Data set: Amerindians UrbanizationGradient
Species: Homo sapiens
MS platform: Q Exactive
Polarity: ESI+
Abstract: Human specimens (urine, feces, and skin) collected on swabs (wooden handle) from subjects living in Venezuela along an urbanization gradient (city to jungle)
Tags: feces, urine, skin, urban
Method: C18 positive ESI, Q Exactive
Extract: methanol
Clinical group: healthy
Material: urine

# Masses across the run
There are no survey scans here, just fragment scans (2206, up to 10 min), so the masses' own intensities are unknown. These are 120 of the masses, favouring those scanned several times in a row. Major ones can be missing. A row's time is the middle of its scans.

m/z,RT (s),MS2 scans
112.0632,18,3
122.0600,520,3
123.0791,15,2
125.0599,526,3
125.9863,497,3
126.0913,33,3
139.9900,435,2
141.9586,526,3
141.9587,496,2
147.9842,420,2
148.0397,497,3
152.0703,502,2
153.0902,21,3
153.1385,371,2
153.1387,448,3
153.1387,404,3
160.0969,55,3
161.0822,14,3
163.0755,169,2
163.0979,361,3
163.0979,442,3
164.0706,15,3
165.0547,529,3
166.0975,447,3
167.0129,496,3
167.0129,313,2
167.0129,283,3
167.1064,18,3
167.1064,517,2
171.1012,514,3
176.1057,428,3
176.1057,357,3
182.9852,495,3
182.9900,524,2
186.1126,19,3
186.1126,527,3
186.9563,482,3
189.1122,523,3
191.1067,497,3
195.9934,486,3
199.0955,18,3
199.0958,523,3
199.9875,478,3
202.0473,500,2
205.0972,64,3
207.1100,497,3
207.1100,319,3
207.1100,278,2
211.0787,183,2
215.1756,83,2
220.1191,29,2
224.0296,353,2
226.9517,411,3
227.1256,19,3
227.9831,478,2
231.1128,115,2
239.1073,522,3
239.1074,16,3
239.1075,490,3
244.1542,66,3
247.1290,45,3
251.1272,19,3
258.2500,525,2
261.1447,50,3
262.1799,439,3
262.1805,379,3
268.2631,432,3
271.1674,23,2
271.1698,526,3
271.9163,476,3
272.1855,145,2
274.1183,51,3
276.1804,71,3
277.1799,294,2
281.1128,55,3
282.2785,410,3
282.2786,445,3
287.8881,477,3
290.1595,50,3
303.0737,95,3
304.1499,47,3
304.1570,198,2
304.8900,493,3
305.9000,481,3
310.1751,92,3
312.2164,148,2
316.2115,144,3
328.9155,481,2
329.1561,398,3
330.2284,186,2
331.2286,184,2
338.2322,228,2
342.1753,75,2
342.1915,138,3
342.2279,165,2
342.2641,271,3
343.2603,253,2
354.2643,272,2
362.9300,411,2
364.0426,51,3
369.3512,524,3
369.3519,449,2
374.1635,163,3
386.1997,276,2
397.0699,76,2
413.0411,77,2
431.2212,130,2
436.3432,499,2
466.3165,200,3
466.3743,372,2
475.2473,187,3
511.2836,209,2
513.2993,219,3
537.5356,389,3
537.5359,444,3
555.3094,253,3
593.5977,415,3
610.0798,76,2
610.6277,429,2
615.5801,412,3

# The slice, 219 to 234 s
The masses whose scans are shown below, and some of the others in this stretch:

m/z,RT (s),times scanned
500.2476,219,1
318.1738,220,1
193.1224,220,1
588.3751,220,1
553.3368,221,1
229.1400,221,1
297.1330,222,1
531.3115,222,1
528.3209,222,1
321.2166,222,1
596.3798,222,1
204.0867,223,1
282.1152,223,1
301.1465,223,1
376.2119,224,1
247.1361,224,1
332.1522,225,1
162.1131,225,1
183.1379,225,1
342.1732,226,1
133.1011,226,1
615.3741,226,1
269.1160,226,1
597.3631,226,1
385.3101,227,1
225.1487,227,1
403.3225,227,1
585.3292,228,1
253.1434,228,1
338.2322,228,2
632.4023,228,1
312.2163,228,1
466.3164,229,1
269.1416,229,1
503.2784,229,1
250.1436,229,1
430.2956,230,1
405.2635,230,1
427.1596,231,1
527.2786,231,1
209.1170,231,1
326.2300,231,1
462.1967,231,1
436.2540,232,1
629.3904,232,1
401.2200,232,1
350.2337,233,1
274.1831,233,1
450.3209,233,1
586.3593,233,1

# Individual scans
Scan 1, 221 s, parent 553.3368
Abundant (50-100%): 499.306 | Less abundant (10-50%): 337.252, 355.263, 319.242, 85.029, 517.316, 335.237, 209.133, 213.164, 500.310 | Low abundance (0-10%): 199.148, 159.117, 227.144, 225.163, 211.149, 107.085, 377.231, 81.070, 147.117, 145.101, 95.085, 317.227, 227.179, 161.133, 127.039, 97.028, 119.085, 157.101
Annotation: [M+H-H2O]+ of C30H50O10; probably CC(CCC(=O)OCC(=O)C(O)C(O)C(O)CO)C1CCC2C3C(O)CC4CC(O)CCC4(C)C3CC(O)C12C or a near isomer.
Ranked candidates for C30H50O10 [M+H-H2O]+:
47% CC(CCC(=O)OCC(=O)C(O)C(O)C(O)CO)C1CCC2C3C(O)CC4CC(O)CCC4(C)C3CC(O)C12C
11% CC(CCC(=O)OC(C(=O)CO)C(O)C(O)CO)C1CCC2C3C(O)CC4CC(O)CCC4(C)C3CC(O)C12C
42% not listed
Peak formulas, by exact mass:
517.316: C30H45O7+ (loss of 2 H2O)
499.306: C30H43O6+ (loss of 3 H2O)
377.231: C22H33O5+
355.263: C24H35O2+
227.179: C17H23+
227.144: C16H19O+
225.163: C17H21+
213.164: C16H21+
211.149: C16H19+
209.133: C16H17+
199.148: C15H19+
161.133: C12H17+
159.117: C12H15+
157.101: C12H13+
147.117: C11H15+
145.101: C11H13+
127.039: C6H7O3+
119.085: C9H11+
107.085: C8H11+
97.028: C5H5O2+
95.085: C7H11+
85.029: C4H5O2+
81.070: C6H9+

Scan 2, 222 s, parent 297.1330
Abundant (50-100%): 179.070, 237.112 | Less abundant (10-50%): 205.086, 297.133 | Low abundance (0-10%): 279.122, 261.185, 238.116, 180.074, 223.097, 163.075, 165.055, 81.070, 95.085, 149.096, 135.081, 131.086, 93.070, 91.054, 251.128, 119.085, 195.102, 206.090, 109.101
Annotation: Ion C15H21O6+, likely [M+H]+ of C15H20O6; structure open.
Peak formulas, by exact mass:
297.133: C15H21O6+ precursor
279.122: C15H19O5+ (loss of H2O)
237.112: C13H17O4+ (loss of C2H4O2)
205.086: C12H13O3+ (loss of C3H8O3)
179.070: C10H11O3+

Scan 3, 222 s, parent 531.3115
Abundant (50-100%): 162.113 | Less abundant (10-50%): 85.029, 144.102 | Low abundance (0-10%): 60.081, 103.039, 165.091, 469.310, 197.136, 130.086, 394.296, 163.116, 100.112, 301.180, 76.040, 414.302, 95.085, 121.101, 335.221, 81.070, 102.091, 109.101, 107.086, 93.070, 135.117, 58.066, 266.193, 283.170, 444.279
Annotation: Low-mass fragments fit 103.039 C4H7O3+, 85.029 C4H5O2+, 60.081 C3H10N+. Commonly read as 85.029 (the acylcarnitine marker), though other structures fit. Tentative formulas, best first: C26H47N2O7S+ 0.16.

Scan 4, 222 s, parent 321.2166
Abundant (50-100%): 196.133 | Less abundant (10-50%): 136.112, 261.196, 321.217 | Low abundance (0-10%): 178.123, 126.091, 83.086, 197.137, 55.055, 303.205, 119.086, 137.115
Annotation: Ion formula probably C18H29N2O3+.
Peak formulas, by exact mass:
321.217: C18H29N2O3+ precursor
261.196: C16H25N2O+ (loss of C2H4O2)
196.133: C11H18NO2+
178.123: C11H16NO+
136.112: C9H14N+
126.091: C7H12NO+
83.086: C6H11+

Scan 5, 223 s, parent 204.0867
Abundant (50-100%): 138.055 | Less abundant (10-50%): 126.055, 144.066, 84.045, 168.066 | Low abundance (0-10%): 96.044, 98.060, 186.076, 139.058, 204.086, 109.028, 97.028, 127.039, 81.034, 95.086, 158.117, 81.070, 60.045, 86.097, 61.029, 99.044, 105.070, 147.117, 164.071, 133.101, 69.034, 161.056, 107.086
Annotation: Ion formula C8H14NO5+; adduct and structure open.
Peak formulas, by exact mass:
204.086: C8H14NO5+ precursor
186.076: C8H12NO4+ (loss of H2O)
168.066: C8H10NO3+ (loss of 2 H2O)
144.066: C6H10NO3+ (loss of C2H4O2)
138.055: C7H8NO2+
126.055: C6H8NO2+ (loss of C2H6O3)
98.060: C5H8NO+
96.044: C5H6NO+
84.045: C4H6NO+

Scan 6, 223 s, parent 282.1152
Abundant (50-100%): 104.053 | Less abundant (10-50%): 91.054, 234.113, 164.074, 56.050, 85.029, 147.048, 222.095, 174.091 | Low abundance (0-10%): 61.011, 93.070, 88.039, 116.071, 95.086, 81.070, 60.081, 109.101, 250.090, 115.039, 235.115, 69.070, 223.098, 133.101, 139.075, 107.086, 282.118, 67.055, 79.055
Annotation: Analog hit: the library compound | CSCCC(NC(=O)Cc1ccccc1)C(=O)O | [M+H]+ | delta +14.0157 | +CH2. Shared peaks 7, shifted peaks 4. So [M+H]+ of C14H19NO3S. Probably one more CH2 (methylated form or homolog); the site is not known. The link is tentative.
Peak formulas, by exact mass:
282.118: C14H20NO3S+ precursor
234.113: C13H16NO3+ (loss of CH4S)
222.095: C12H16NOS+ (loss of C2H4O2)
174.091: C11H12NO+
164.074: C6H14NO2S+
147.048: C6H11O2S+
116.071: C5H10NO2+
104.053: C4H10NS+
91.054: C7H7+
88.039: C3H6NO2+
85.029: C4H5O2+
61.011: C2H5S+
56.050: C3H6N+

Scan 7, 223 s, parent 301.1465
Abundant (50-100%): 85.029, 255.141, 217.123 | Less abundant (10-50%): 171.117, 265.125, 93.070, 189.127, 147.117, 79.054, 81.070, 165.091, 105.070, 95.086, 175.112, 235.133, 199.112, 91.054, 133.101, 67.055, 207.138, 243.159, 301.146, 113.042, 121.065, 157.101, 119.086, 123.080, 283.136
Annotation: Ion formula C15H25O4S+; adduct and structure open.
Peak formulas, by exact mass:
301.146: C15H25O4S+ precursor
283.136: C15H23O3S+ (loss of H2O)
265.125: C15H21O2S+ (loss of 2 H2O)
255.141: C14H23O2S+ (loss of CH2O2)
243.159: C13H23O4+ (loss of C2H2S)
235.133: C14H19O3+
217.123: C14H17O2+
207.138: C13H19O2+ (loss of C2H6O2S)
199.112: C14H15O+
189.127: C13H17O+
175.112: C12H15O+
171.117: C13H15+
165.091: C10H13O2+
157.101: C12H13+
147.117: C11H15+
133.101: C10H13+
123.080: C8H11O+
121.065: C8H9O+
119.086: C9H11+
113.042: C6H9S+
105.070: C8H9+
95.086: C7H11+
93.070: C7H9+
91.054: C7H7+
85.029: C4H5O2+
81.070: C6H9+
79.054: C6H7+
67.055: C5H7+

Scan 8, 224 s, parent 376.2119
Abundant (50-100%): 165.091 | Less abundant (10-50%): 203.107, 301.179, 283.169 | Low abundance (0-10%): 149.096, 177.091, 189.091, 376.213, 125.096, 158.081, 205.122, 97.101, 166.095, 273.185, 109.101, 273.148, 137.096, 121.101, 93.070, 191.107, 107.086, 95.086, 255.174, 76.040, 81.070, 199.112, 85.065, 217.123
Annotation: Ion formula C21H30NO5+; adduct and structure open.
Peak formulas, by exact mass:
376.213: C21H30NO5+ precursor
301.179: C19H25O3+ (loss of C2H5NO2)
283.169: C19H23O2+ (loss of C2H7NO3)
273.185: C18H25O2+
205.122: C13H17O2+
203.107: C13H15O2+
189.091: C12H13O2+
177.091: C11H13O2+
165.091: C10H13O2+
158.081: C7H12NO3+
149.096: C10H13O+
125.096: C8H13O+
109.101: C8H13+
97.101: C7H13+

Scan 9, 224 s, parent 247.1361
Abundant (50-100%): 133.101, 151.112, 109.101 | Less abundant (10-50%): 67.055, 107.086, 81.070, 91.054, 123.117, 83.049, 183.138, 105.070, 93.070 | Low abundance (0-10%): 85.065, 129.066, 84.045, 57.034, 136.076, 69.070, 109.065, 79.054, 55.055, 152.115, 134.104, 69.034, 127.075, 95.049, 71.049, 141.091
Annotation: Ion formula probably C12H23O3S+. Another ion of the same compound would help confirm this.
Peak formulas, by exact mass:
183.138: C11H19O2+ (loss of CH4OS)
151.112: C10H15O+
133.101: C10H13+
123.117: C9H15+
109.101: C8H13+
109.065: C7H9O+
107.086: C8H11+
105.070: C8H9+
93.070: C7H9+
91.054: C7H7+
85.065: C5H9O+
83.049: C5H7O+
81.070: C6H9+
79.054: C6H7+
69.070: C5H9+
67.055: C5H7+
57.034: C3H5O+
55.055: C4H7+

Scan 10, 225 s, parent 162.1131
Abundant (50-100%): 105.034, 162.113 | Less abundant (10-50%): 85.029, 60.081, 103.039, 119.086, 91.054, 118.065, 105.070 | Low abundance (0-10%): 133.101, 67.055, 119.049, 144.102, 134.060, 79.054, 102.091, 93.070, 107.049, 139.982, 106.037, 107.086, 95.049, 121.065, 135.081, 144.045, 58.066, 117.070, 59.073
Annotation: Ion formula C7H16NO3+; adduct and structure open.

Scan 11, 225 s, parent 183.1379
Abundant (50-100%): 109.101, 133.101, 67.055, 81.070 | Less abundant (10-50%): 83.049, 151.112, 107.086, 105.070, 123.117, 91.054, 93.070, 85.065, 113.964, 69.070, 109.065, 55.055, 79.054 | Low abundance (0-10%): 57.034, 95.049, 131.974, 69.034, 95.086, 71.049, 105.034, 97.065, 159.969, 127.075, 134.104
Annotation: Level 3: related to the [M+H-H2O]+ ion of 3-hydroxy-4-decenoic acid, CCCCCC=CC(O)CC(=O)O, with +CH2 (+14.0157 Da). 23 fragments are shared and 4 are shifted. That gives C11H19O2+. Suggests one more CH2 (methylated form or homolog).
Peak formulas, by exact mass:
151.112: C10H15O+ (loss of CH4O)
133.101: C10H13+
127.075: C7H11O2+ (loss of C4H8)
123.117: C9H15+ (loss of C2H4O2)
109.101: C8H13+ (loss of C3H6O2)
109.065: C7H9O+ (loss of C4H10O)
107.086: C8H11+ (loss of C3H8O2)
105.070: C8H9+
97.065: C6H9O+ (loss of C5H10O)
95.086: C7H11+ (loss of C4H8O2)
95.049: C6H7O+ (loss of C5H12O)
93.070: C7H9+ (loss of C4H10O2)
91.054: C7H7+
85.065: C5H9O+ (loss of C6H10O)
83.049: C5H7O+
81.070: C6H9+
79.054: C6H7+
71.049: C4H7O+
69.070: C5H9+
69.034: C4H5O+
67.055: C5H7+
57.034: C3H5O+
55.055: C4H7+

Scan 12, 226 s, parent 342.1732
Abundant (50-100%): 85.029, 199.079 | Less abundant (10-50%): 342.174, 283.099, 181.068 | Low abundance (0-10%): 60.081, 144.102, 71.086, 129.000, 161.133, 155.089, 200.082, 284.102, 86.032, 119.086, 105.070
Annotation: Ion formula C17H28NO4S+; adduct and structure open. Another ion of the same compound would help confirm this.
Peak formulas, by exact mass:
342.174: C17H28NO4S+ precursor
283.099: C14H19O4S+ (loss of C3H9N)
199.079: C10H15O2S+
181.068: C10H13OS+
85.029: C4H5O2+
60.081: C3H10N+

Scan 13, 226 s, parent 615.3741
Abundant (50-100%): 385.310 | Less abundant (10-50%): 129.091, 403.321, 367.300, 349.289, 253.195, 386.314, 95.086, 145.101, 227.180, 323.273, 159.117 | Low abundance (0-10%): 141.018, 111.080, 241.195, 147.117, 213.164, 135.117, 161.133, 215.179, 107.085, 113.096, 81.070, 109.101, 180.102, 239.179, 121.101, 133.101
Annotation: Ion C32H55O11+, likely [M+H]+ of C32H54O11; structure open. Class: Steroids and steroid derivatives.
Peak formulas, by exact mass:
403.321: C26H43O3+
385.310: C26H41O2+
323.273: C24H35+
253.195: C19H25+
241.195: C18H25+
239.179: C18H23+
227.180: C17H23+
215.179: C16H23+
213.164: C16H21+
161.133: C12H17+
159.117: C12H15+
147.117: C11H15+
145.101: C11H13+
141.018: C6H5O4+
135.117: C10H15+
133.101: C10H13+
129.091: C7H13O2+
121.101: C9H13+
113.096: C7H13O+
111.080: C7H11O+
109.101: C8H13+
107.085: C8H11+
95.086: C7H11+
81.070: C6H9+

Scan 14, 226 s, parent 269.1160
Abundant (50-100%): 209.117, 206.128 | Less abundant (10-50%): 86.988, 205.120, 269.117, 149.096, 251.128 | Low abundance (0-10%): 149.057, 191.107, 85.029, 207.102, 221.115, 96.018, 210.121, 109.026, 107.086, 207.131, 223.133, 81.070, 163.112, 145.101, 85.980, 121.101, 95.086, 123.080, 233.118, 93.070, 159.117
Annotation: Ion formula probably C17H17O3+. This spectrum alone may not be enough to confirm it.

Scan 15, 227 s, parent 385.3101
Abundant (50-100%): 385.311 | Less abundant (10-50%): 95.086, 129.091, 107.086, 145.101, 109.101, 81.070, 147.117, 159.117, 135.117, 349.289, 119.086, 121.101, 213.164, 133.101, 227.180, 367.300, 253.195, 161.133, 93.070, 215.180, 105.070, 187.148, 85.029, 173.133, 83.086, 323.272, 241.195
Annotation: Ion formula C26H41O2+; adduct and structure open. Class: Steroids and steroid derivatives.
Peak formulas, by exact mass:
385.311: C26H41O2+ precursor
367.300: C26H39O+ (loss of H2O)
349.289: C26H37+ (loss of 2 H2O)
323.272: C24H35+ (loss of C2H6O2)
253.195: C19H25+
241.195: C18H25+
227.180: C17H23+
215.180: C16H23+
213.164: C16H21+
187.148: C14H19+
173.133: C13H17+
161.133: C12H17+
159.117: C12H15+
147.117: C11H15+
145.101: C11H13+
135.117: C10H15+
133.101: C10H13+
129.091: C7H13O2+
121.101: C9H13+
119.086: C9H11+
109.101: C8H13+
107.086: C8H11+
105.070: C8H9+
95.086: C7H11+
93.070: C7H9+
85.029: C4H5O2+
83.086: C6H11+
81.070: C6H9+

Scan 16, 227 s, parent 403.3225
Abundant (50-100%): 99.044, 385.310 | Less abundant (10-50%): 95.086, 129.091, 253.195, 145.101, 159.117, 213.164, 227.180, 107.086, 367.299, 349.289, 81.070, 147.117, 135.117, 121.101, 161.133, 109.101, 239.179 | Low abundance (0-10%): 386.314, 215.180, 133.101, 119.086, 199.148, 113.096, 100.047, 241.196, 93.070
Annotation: Ion formula C26H43O3+; adduct and structure open. A better scan would help confirm this.
Peak formulas, by exact mass:
385.310: C26H41O2+ (loss of H2O)
367.299: C26H39O+ (loss of 2 H2O)
349.289: C26H37+ (loss of 3 H2O)
241.196: C18H25+
227.180: C17H23+
215.180: C16H23+
213.164: C16H21+
199.148: C15H19+
161.133: C12H17+
159.117: C12H15+
147.117: C11H15+
145.101: C11H13+
135.117: C10H15+
133.101: C10H13+
129.091: C7H13O2+
121.101: C9H13+
119.086: C9H11+
113.096: C7H13O+
109.101: C8H13+
107.086: C8H11+
99.044: C5H7O2+
95.086: C7H11+
93.070: C7H9+
81.070: C6H9+

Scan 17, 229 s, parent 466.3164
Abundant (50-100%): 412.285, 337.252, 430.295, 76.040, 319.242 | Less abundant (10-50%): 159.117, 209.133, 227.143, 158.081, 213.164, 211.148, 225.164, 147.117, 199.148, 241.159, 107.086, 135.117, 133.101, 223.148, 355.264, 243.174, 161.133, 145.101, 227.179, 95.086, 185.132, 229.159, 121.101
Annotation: [M+H]+, C26H43NO6, CC(CCC(=O)NCC(=O)O)C1CCC2C3C(O)CC4CC(O)CCC4(C)C3CC(O)C12C, glycocholic acid [level 2].
Peak formulas, by exact mass:
430.295: C26H40NO4+ (loss of 2 H2O)
412.285: C26H38NO3+ (loss of 3 H2O)
337.252: C24H33O+
319.242: C24H31+
243.174: C17H23O+
241.159: C17H21O+
227.179: C17H23+
227.143: C16H19O+
225.164: C17H21+
223.148: C17H19+
213.164: C16H21+
211.148: C16H19+
209.133: C16H17+
199.148: C15H19+
185.132: C14H17+
161.133: C12H17+
159.117: C12H15+
158.081: C7H12NO3+ from *C(C)CCC(=O)NCC(=O)O
147.117: C11H15+
145.101: C11H13+
135.117: C10H15+
133.101: C10H13+
121.101: C9H13+
107.086: C8H11+
95.086: C7H11+
76.040: C2H6NO2+

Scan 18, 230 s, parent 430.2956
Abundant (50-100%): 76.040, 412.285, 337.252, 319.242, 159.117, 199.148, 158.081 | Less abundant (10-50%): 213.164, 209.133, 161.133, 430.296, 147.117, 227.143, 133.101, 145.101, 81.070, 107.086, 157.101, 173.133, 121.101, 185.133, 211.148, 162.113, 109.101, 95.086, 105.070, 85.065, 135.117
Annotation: Appears at about the same time as scan 17, and together they fit one molecule, C26H43NO6, as [M+H]+ there and [M+H-2H2O]+ here. The ion is then C26H40NO4+.
Peak formulas, by exact mass:
430.296: C26H40NO4+ precursor
412.285: C26H38NO3+ (loss of H2O)
337.252: C24H33O+ (loss of C2H7NO3)
319.242: C24H31+
227.143: C16H19O+
213.164: C16H21+
211.148: C16H19+
209.133: C16H17+
199.148: C15H19+
185.133: C14H17+
173.133: C13H17+
162.113: C7H16NO3+
161.133: C12H17+
159.117: C12H15+
158.081: C7H12NO3+
157.101: C12H13+
147.117: C11H15+
145.101: C11H13+
135.117: C10H15+
133.101: C10H13+
121.101: C9H13+
109.101: C8H13+
107.086: C8H11+
105.070: C8H9+
95.086: C7H11+
85.065: C5H9O+
81.070: C6H9+
76.040: C2H6NO2+

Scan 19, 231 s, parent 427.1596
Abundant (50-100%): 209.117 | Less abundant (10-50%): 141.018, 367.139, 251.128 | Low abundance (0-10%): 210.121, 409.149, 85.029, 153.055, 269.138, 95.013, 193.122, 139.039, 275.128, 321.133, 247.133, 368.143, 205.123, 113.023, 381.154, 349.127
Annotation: Ion formula C20H27O10+; adduct and structure open.
Peak formulas, by exact mass:
409.149: C20H25O9+ (loss of H2O)
367.139: C18H23O8+ (loss of C2H4O2)
251.128: C14H19O4+
209.117: C12H17O3+
141.018: C6H5O4+
85.029: C4H5O2+

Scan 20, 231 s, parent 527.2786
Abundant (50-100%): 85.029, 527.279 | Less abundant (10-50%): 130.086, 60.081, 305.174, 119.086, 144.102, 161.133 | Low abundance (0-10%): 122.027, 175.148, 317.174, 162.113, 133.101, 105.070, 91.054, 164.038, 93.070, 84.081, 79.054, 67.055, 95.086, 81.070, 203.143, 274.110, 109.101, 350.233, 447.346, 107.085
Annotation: Low-mass fragments fit 161.133 C12H17+, 133.101 C10H13+, 119.086 C9H11+, 105.070 C8H9+, 93.070 C7H9+, 91.054 C7H7+, 85.029 C4H5O2+, 84.081 C5H10N+, 60.081 C3H10N+. Commonly read as 85.029 (the acylcarnitine marker), though other structures fit. Tentative formulas, best first: C26H43N2O7S+ 0.32.

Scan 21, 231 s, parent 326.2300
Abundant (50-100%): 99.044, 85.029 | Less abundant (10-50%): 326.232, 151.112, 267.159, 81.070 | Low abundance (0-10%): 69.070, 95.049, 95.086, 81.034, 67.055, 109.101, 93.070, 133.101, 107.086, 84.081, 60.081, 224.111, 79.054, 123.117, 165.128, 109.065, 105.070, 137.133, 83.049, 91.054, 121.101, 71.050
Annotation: Ion formula probably C18H32NO4+.
Peak formulas, by exact mass:
326.232: C18H32NO4+ precursor
267.159: C15H23O4+ (loss of C3H9N)
165.128: C11H17O+
151.112: C10H15O+
133.101: C10H13+
123.117: C9H15+
109.101: C8H13+
109.065: C7H9O+
107.086: C8H11+
99.044: C5H7O2+
95.086: C7H11+
95.049: C6H7O+
93.070: C7H9+
85.029: C4H5O2+
84.081: C5H10N+
81.070: C6H9+
81.034: C5H5O+
79.054: C6H7+
69.070: C5H9+
67.055: C5H7+
60.081: C3H10N+

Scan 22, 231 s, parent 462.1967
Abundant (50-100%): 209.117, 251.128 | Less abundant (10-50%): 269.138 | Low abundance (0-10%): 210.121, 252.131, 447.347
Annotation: Ion C20H32NO11+, likely [M+NH4]+ of C20H28O11; structure open.
Peak formulas, by exact mass:
269.138: C14H21O5+
251.128: C14H19O4+
209.117: C12H17O3+

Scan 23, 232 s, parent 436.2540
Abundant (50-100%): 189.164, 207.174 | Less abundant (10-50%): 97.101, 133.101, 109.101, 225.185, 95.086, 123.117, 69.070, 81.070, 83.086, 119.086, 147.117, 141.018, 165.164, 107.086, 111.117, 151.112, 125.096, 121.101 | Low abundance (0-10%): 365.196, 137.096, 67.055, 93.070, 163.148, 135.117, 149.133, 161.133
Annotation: Ion C20H38NO9+, likely [M+NH4]+ of C20H34O9; structure open.
Peak formulas, by exact mass:
365.196: C20H29O6+
225.185: C14H25O2+
207.174: C14H23O+
189.164: C14H21+
165.164: C12H21+
163.148: C12H19+
161.133: C12H17+
151.112: C10H15O+
149.133: C11H17+
147.117: C11H15+
141.018: C6H5O4+
137.096: C9H13O+
135.117: C10H15+
133.101: C10H13+
125.096: C8H13O+
123.117: C9H15+
121.101: C9H13+
119.086: C9H11+
111.117: C8H15+
109.101: C8H13+
107.086: C8H11+
97.101: C7H13+
95.086: C7H11+
93.070: C7H9+
83.086: C6H11+
81.070: C6H9+
69.070: C5H9+
67.055: C5H7+

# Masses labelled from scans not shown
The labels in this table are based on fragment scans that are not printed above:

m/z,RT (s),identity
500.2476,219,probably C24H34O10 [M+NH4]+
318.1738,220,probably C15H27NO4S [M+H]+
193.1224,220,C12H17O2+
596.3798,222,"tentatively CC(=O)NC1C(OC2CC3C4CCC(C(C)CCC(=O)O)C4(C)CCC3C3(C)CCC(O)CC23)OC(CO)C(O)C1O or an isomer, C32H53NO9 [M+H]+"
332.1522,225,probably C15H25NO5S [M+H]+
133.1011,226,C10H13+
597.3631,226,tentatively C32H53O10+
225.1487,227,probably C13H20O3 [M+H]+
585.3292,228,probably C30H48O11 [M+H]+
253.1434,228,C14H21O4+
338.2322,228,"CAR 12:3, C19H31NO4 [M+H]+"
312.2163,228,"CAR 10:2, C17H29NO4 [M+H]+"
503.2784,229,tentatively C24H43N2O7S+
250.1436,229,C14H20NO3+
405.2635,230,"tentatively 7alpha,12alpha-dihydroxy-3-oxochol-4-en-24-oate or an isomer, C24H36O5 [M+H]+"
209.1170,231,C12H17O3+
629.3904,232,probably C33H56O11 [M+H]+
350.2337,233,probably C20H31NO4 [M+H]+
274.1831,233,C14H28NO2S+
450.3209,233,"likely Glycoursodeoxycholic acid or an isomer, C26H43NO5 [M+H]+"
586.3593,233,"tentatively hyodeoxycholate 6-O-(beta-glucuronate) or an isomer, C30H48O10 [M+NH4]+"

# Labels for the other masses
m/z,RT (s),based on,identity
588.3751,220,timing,probably [M+NH4]+ of the molecule that gives 553.3368 (C30H50O10)
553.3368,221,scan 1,"likely CC(CCC(=O)OCC(=O)C(O)C(O)C(O)CO)C1CCC2C3C(O)CC4CC(O)CCC4(C)C3CC(O)C12C or an isomer, C30H50O10 [M+H-H2O]+"
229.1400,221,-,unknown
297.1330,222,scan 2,probably C15H20O6 [M+H]+
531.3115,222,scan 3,unknown
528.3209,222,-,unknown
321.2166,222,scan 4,tentatively C18H29N2O3+
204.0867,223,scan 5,C8H14NO5+
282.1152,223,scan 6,probably C14H19NO3S [M+H]+
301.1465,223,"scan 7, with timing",probably [M+H-NH3]+ of the molecule that gives 318.1738 (C15H27NO4S)
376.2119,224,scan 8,C21H30NO5+
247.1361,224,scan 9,tentatively C12H23O3S+
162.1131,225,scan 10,probably C7H16NO3+
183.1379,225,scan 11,C11H19O2+
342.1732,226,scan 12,probably C17H28NO4S+
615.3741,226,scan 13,probably C32H54O11 [M+H]+
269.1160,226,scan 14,tentatively C17H17O3+
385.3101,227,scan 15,C26H41O2+
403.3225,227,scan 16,probably C26H43O3+
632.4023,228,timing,probably [M+NH4]+ of the molecule that gives 615.3741 (C32H54O11)
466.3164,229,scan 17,"putatively glycocholic acid, C26H43NO6 [M+H]+"
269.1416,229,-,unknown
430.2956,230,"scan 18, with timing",probably [M+H-2H2O]+ of the molecule that gives 466.3164 (putatively glycocholic acid)
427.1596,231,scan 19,C20H27O10+
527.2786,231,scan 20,unknown
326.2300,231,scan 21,tentatively C18H32NO4+
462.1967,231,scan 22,probably C20H28O11 [M+NH4]+
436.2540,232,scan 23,probably C20H34O9 [M+NH4]+
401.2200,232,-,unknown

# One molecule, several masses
- At 220 s, 2 masses probably come from one molecule, C15H27NO4S: 318.1738 [M+H]+ and 301.1465 [M+H-NH3]+.
- At 221 s, 2 masses probably come from one molecule, likely CC(CCC(=O)OCC(=O)C(O)C(O)C(O)CO)C1CCC2C3C(O)CC4CC(O)CCC4(C)C3CC(O)C12C or an isomer (C30H50O10): 553.3368 [M+H-H2O]+ and 588.3751 [M+NH4]+.
- At 226 s, 2 masses probably come from one molecule, C32H54O11: 615.3741 [M+H]+ and 632.4023 [M+NH4]+.
- At 229 s, 2 masses probably come from one molecule, putatively glycocholic acid (C26H43NO6): 466.3164 [M+H]+ and 430.2956 [M+H-2H2O]+.